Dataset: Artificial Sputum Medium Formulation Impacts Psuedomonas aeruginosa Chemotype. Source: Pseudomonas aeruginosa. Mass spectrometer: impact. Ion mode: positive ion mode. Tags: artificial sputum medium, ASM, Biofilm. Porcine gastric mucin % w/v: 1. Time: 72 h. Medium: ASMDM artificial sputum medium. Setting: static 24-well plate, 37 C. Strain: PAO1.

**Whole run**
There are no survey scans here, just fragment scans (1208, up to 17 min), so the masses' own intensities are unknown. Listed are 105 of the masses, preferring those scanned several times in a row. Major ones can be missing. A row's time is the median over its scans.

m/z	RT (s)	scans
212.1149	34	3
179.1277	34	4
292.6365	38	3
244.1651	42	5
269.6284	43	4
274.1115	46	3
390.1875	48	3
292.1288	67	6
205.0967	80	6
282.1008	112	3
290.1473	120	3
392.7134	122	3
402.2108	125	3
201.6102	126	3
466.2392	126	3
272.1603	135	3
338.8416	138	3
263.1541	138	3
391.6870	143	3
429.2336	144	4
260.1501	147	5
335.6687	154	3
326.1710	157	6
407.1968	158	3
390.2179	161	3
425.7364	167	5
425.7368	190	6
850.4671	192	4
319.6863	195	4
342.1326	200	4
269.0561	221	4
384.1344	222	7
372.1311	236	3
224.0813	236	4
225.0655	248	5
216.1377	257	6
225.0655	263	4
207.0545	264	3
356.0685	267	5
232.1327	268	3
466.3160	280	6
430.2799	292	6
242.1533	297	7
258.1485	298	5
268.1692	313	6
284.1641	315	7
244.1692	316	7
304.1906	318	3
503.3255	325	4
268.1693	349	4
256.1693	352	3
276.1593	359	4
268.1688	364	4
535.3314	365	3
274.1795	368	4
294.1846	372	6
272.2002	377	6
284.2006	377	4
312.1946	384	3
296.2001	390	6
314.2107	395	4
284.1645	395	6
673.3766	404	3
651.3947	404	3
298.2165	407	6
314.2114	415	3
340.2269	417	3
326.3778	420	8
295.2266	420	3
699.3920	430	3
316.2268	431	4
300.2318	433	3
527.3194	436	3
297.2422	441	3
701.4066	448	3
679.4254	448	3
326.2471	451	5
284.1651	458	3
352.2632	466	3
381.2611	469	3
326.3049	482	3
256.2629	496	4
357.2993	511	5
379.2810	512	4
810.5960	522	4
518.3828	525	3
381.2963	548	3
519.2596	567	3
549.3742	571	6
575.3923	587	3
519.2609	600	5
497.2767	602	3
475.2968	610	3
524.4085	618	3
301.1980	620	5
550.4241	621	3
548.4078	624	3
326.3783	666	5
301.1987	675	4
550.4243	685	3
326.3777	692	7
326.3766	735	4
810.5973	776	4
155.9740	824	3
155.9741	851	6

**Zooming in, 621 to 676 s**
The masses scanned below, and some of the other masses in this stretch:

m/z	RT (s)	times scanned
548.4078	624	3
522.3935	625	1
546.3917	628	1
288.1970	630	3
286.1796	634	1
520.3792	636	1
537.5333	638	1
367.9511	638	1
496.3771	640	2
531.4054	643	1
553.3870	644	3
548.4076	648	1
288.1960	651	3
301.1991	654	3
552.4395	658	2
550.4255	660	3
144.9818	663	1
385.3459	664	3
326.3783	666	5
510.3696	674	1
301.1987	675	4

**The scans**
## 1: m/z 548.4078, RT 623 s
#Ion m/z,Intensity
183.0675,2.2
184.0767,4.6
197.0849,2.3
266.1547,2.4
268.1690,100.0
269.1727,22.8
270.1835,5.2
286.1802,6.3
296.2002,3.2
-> Best ion formula, uncertain: C36H54NO3+.
Peak assignments:
- m/z 286.1802 C18H24NO2+
- m/z 270.1835 C18H24NO+
- m/z 268.1690 C18H22NO+

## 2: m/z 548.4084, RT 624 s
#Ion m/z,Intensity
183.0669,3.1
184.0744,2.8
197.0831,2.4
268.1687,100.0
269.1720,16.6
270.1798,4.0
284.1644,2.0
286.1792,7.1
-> Best ion formula, uncertain: C36H54NO3+.
Peak assignments:
- m/z 286.1792 C18H24NO2+
- m/z 268.1687 C18H22NO+

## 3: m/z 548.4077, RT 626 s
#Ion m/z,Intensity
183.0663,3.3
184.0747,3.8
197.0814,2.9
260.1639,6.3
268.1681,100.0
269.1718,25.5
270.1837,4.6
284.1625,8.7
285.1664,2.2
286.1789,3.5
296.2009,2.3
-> Best ion formula, uncertain: C36H54NO3+.
Peak assignments:
- m/z 284.1625 C18H22NO2+
- m/z 270.1837 C18H24NO+
- m/z 268.1681 C18H22NO+
- m/z 260.1639 C16H22NO2+

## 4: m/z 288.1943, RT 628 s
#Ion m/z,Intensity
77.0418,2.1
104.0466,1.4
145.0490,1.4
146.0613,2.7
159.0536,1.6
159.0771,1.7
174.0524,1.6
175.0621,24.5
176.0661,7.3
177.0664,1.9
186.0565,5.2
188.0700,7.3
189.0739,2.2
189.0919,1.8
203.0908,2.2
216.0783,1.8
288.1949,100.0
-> Composition C18H26NO2+; not identified further. Class: Quinolines and derivatives. A better scan would help confirm this.
Peak assignments:
- m/z 288.1949 precursor
- m/z 188.0700 C11H10NO2+
- m/z 175.0621 C10H9NO2+•

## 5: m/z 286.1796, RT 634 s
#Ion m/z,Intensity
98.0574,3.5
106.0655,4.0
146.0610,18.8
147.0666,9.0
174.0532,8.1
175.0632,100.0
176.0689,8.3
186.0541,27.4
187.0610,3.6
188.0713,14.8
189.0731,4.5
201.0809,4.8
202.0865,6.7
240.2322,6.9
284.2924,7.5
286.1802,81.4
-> C18H24NO2+; most likely C18H23NO2 as [M+H]+. No structure assigned. A better scan would help confirm this.
Peak assignments:
- m/z 286.1802 precursor
- m/z 202.0865 C12H12NO2+
- m/z 186.0541 C11H8NO2+
- m/z 175.0632 C10H9NO2+•
- m/z 106.0655 C7H8N+
Possible structures for C18H23NO2 [M+H]+ (probability):
- 1-hydroxy-2-(non-1-en-1-yl)quinolin-4-one, CCCCCCCC=Cc1cc(=O)c2ccccc2n1O: 26%
- CCCCCCCC=Cc1[nH]c2ccccc2c(=O)c1O (in silico): 10%
- other: 64%

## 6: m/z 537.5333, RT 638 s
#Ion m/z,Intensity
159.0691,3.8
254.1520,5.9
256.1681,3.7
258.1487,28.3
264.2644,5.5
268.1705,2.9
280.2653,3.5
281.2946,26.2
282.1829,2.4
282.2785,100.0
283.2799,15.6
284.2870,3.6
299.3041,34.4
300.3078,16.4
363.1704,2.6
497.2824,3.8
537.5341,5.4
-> [M+H]+ of C34H68N2O2; a weak lead is N-[2-(hexadecanoylamino)ethyl]hexadecanamide, CCCCCCCCCCCCCCCC(=O)NCCNC(=O)CCCCCCCCCCCCCCC or something close to it. Class: Fatty Acyls.
Peak assignments:
- m/z 537.5341 precursor
- m/z 299.3041 C18H39N2O+
- m/z 282.2785 C18H36NO+
- m/z 281.2946 C18H37N2+

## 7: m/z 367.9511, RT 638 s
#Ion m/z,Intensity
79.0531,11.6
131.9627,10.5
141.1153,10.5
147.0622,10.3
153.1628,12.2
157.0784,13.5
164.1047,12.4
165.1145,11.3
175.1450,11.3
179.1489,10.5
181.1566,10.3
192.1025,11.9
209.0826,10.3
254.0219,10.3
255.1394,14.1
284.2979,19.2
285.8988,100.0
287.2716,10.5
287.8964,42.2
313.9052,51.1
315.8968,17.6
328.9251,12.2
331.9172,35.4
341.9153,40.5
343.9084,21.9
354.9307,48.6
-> Likely inorganic or metal-containing ion. A better scan would help confirm this.

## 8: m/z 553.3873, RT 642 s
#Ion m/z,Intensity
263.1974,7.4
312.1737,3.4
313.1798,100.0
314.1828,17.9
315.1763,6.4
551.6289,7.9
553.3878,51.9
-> C30H58NaO5S+; most likely C30H58O5S as [M+Na]+. No structure assigned.
Peak assignments:
- m/z 553.3878 precursor
- m/z 313.1798 C15H30NaO3S+
- m/z 263.1974 C15H28NaO2+
Possible structures for C30H58O5S [M+Na]+ (probability):
- Didodecyl 3,3'-sulphinylbispropionate, CCCCCCCCCCCCOC(=O)CC[S+]([O-])CCC(=O)OCCCCCCCCCCCC: 37%
- other: 63%

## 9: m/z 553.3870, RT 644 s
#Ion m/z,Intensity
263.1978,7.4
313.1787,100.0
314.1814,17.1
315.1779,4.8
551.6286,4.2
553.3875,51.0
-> C30H58NaO5S+; most likely C30H58O5S as [M+Na]+. No structure assigned.
Peak assignments:
- m/z 553.3875 precursor
- m/z 313.1787 C15H30NaO3S+
- m/z 263.1978 C15H28NaO2+
Possible structures for C30H58O5S [M+Na]+ (probability):
- Didodecyl 3,3'-sulphinylbispropionate, CCCCCCCCCCCCOC(=O)CC[S+]([O-])CCC(=O)OCCCCCCCCCCCC: 37%
- other: 63%

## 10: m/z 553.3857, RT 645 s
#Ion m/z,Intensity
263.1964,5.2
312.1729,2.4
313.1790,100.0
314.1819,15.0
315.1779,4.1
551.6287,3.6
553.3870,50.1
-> C30H58NaO5S+; most likely C30H58O5S as [M+Na]+. No structure assigned.
Peak assignments:
- m/z 553.3870 precursor
- m/z 313.1790 C15H30NaO3S+
- m/z 263.1964 C15H28NaO2+
Possible structures for C30H58O5S [M+Na]+ (probability):
- Didodecyl 3,3'-sulphinylbispropionate, CCCCCCCCCCCCOC(=O)CC[S+]([O-])CCC(=O)OCCCCCCCCCCCC: 37%
- other: 63%

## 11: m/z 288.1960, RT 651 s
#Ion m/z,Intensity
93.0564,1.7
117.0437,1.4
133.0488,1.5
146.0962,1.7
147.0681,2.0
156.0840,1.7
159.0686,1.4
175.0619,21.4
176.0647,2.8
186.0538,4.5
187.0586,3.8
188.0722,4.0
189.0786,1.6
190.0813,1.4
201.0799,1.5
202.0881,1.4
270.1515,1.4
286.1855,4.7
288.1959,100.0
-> Composition C18H26NO2+; not identified further. Class: Quinolines and derivatives. A better scan would help confirm this.
Peak assignments:
- m/z 288.1959 precursor
- m/z 175.0619 C10H9NO2+•
- m/z 146.0962 C10H12N+

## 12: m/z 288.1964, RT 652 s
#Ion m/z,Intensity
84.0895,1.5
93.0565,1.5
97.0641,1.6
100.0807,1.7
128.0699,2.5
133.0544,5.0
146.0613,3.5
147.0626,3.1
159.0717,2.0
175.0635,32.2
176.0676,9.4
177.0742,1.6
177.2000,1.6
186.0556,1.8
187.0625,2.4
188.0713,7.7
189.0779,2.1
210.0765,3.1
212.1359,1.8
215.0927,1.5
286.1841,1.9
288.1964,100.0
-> Composition C18H26NO2+; not identified further. A better scan would help confirm this.

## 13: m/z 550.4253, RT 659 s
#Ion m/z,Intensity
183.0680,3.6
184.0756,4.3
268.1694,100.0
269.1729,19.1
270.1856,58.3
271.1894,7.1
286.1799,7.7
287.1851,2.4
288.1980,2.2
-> Best ion formula, uncertain: C36H56NO3+.
Peak assignments:
- m/z 286.1799 C18H24NO2+
- m/z 270.1856 C18H24NO+
- m/z 268.1694 C18H22NO+
- m/z 184.0756 C12H10NO+

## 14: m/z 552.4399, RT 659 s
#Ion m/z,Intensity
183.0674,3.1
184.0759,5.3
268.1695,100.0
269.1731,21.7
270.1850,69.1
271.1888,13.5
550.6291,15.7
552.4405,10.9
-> Best ion formula, uncertain: C36H58NO3+.
Peak assignments:
- m/z 552.4405 precursor
- m/z 270.1850 C18H24NO+
- m/z 268.1695 C18H22NO+
- m/z 184.0759 C12H10NO+

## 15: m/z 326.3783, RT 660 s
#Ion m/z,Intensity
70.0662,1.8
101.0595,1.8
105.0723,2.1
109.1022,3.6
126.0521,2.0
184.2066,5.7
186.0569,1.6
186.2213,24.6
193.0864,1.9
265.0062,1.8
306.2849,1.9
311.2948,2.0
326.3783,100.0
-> Likely Didecyl-dimethylammonium, CCCCCCCCCC[N+](C)(C)CCCCCCCCCC or a close isomer (C22H48N, [M]+). Class: Organonitrogen compounds.
Peak assignments:
- m/z 326.3783 precursor
- m/z 186.2213 C12H28N+
- m/z 184.2066 C12H26N+
Possible structures for C22H48N [M]+ (probability):
- Didecyl-dimethylammonium, CCCCCCCCCC[N+](C)(C)CCCCCCCCCC: 37%
- other: 63%

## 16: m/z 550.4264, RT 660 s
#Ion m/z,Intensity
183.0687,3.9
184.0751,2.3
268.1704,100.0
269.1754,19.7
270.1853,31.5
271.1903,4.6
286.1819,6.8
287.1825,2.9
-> Best ion formula, uncertain: C36H56NO3+.
Peak assignments:
- m/z 270.1853 C18H24NO+
- m/z 268.1704 C18H22NO+

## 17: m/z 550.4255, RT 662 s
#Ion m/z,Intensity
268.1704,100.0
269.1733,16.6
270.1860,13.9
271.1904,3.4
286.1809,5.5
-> Best ion formula, uncertain: C36H56NO3+.
Peak assignments:
- m/z 286.1809 C18H24NO2+
- m/z 270.1860 C18H24NO+
- m/z 268.1704 C18H22NO+

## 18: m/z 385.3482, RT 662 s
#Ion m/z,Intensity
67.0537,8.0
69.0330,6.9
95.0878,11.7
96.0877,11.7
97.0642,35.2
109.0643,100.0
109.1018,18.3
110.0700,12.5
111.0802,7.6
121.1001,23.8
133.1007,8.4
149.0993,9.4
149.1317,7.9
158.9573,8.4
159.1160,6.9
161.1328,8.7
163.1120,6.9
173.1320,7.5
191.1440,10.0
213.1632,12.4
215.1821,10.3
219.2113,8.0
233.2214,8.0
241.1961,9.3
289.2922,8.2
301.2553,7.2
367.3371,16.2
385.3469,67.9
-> Precursor loses H2O to 367.3371. Fragments with one fitting formula: 173.1320 C13H17+, 163.1120 C11H15O+, 161.1328 C12H17+, 159.1160 C12H15+, 149.1317 C11H17+, 133.1007 C10H13+, 121.1001 C9H13+, 109.1018 C8H13+, 67.0537 C5H7+. Tentative formulas, best first: C24H49OS+, score 0.09.

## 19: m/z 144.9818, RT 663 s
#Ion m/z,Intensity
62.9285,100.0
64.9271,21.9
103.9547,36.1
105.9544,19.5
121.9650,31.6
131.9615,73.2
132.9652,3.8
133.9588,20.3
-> Likely inorganic or metal-containing ion.

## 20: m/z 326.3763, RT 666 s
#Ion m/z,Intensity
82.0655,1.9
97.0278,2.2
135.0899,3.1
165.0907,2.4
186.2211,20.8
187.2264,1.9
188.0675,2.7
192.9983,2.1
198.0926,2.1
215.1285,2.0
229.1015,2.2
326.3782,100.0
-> [M]+ of C22H48N; a weak lead is Didecyl-dimethylammonium, CCCCCCCCCC[N+](C)(C)CCCCCCCCCC or something close to it. Class: Organonitrogen compounds.
Peak assignments:
- m/z 326.3782 precursor
- m/z 186.2211 C12H28N+

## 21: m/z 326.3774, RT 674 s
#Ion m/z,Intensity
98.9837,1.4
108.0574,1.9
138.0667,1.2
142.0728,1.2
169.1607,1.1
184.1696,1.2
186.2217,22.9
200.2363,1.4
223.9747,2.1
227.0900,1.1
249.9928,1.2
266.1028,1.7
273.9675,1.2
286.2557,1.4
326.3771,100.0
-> [M]+ of C22H48N; a weak lead is Didecyl-dimethylammonium, CCCCCCCCCC[N+](C)(C)CCCCCCCCCC or something close to it. Class: Organonitrogen compounds.
Peak assignments:
- m/z 326.3771 precursor
- m/z 200.2363 C13H30N+
- m/z 186.2217 C12H28N+

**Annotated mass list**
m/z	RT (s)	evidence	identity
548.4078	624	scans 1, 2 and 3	tentatively C36H54NO3+
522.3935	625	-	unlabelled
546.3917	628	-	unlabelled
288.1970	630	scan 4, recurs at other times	probably C18H26NO2+ (perhaps background, or a peak's tail)
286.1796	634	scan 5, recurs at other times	probably C18H23NO2 [M+H]+ (perhaps background, or a peak's tail)
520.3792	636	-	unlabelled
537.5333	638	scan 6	tentatively N-[2-(hexadecanoylamino)ethyl]hexadecanamide or an isomer, C34H68N2O2 [M+H]+, usually a lab contaminant
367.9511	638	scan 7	probably an inorganic or metal-containing ion
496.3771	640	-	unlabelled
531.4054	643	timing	probably [M+H]+ of the molecule that gives 553.3870 (C30H58O5S)
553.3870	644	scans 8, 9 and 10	probably C30H58O5S [M+Na]+
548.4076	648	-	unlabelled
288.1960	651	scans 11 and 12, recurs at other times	probably C18H26NO2+ (perhaps background, or a peak's tail)
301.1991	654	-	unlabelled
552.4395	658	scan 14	tentatively C36H58NO3+
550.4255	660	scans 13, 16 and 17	tentatively C36H56NO3+
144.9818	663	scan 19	probably an inorganic or metal-containing ion
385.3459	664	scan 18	unlabelled
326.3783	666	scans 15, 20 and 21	likely Didecyl-dimethylammonium or an isomer, C22H48N [M]+, usually a lab contaminant
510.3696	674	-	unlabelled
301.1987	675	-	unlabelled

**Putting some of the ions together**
- At 644 s, 2 masses probably come from one molecule, C30H58O5S: 553.3870 [M+Na]+ and 531.4054 [M+H]+.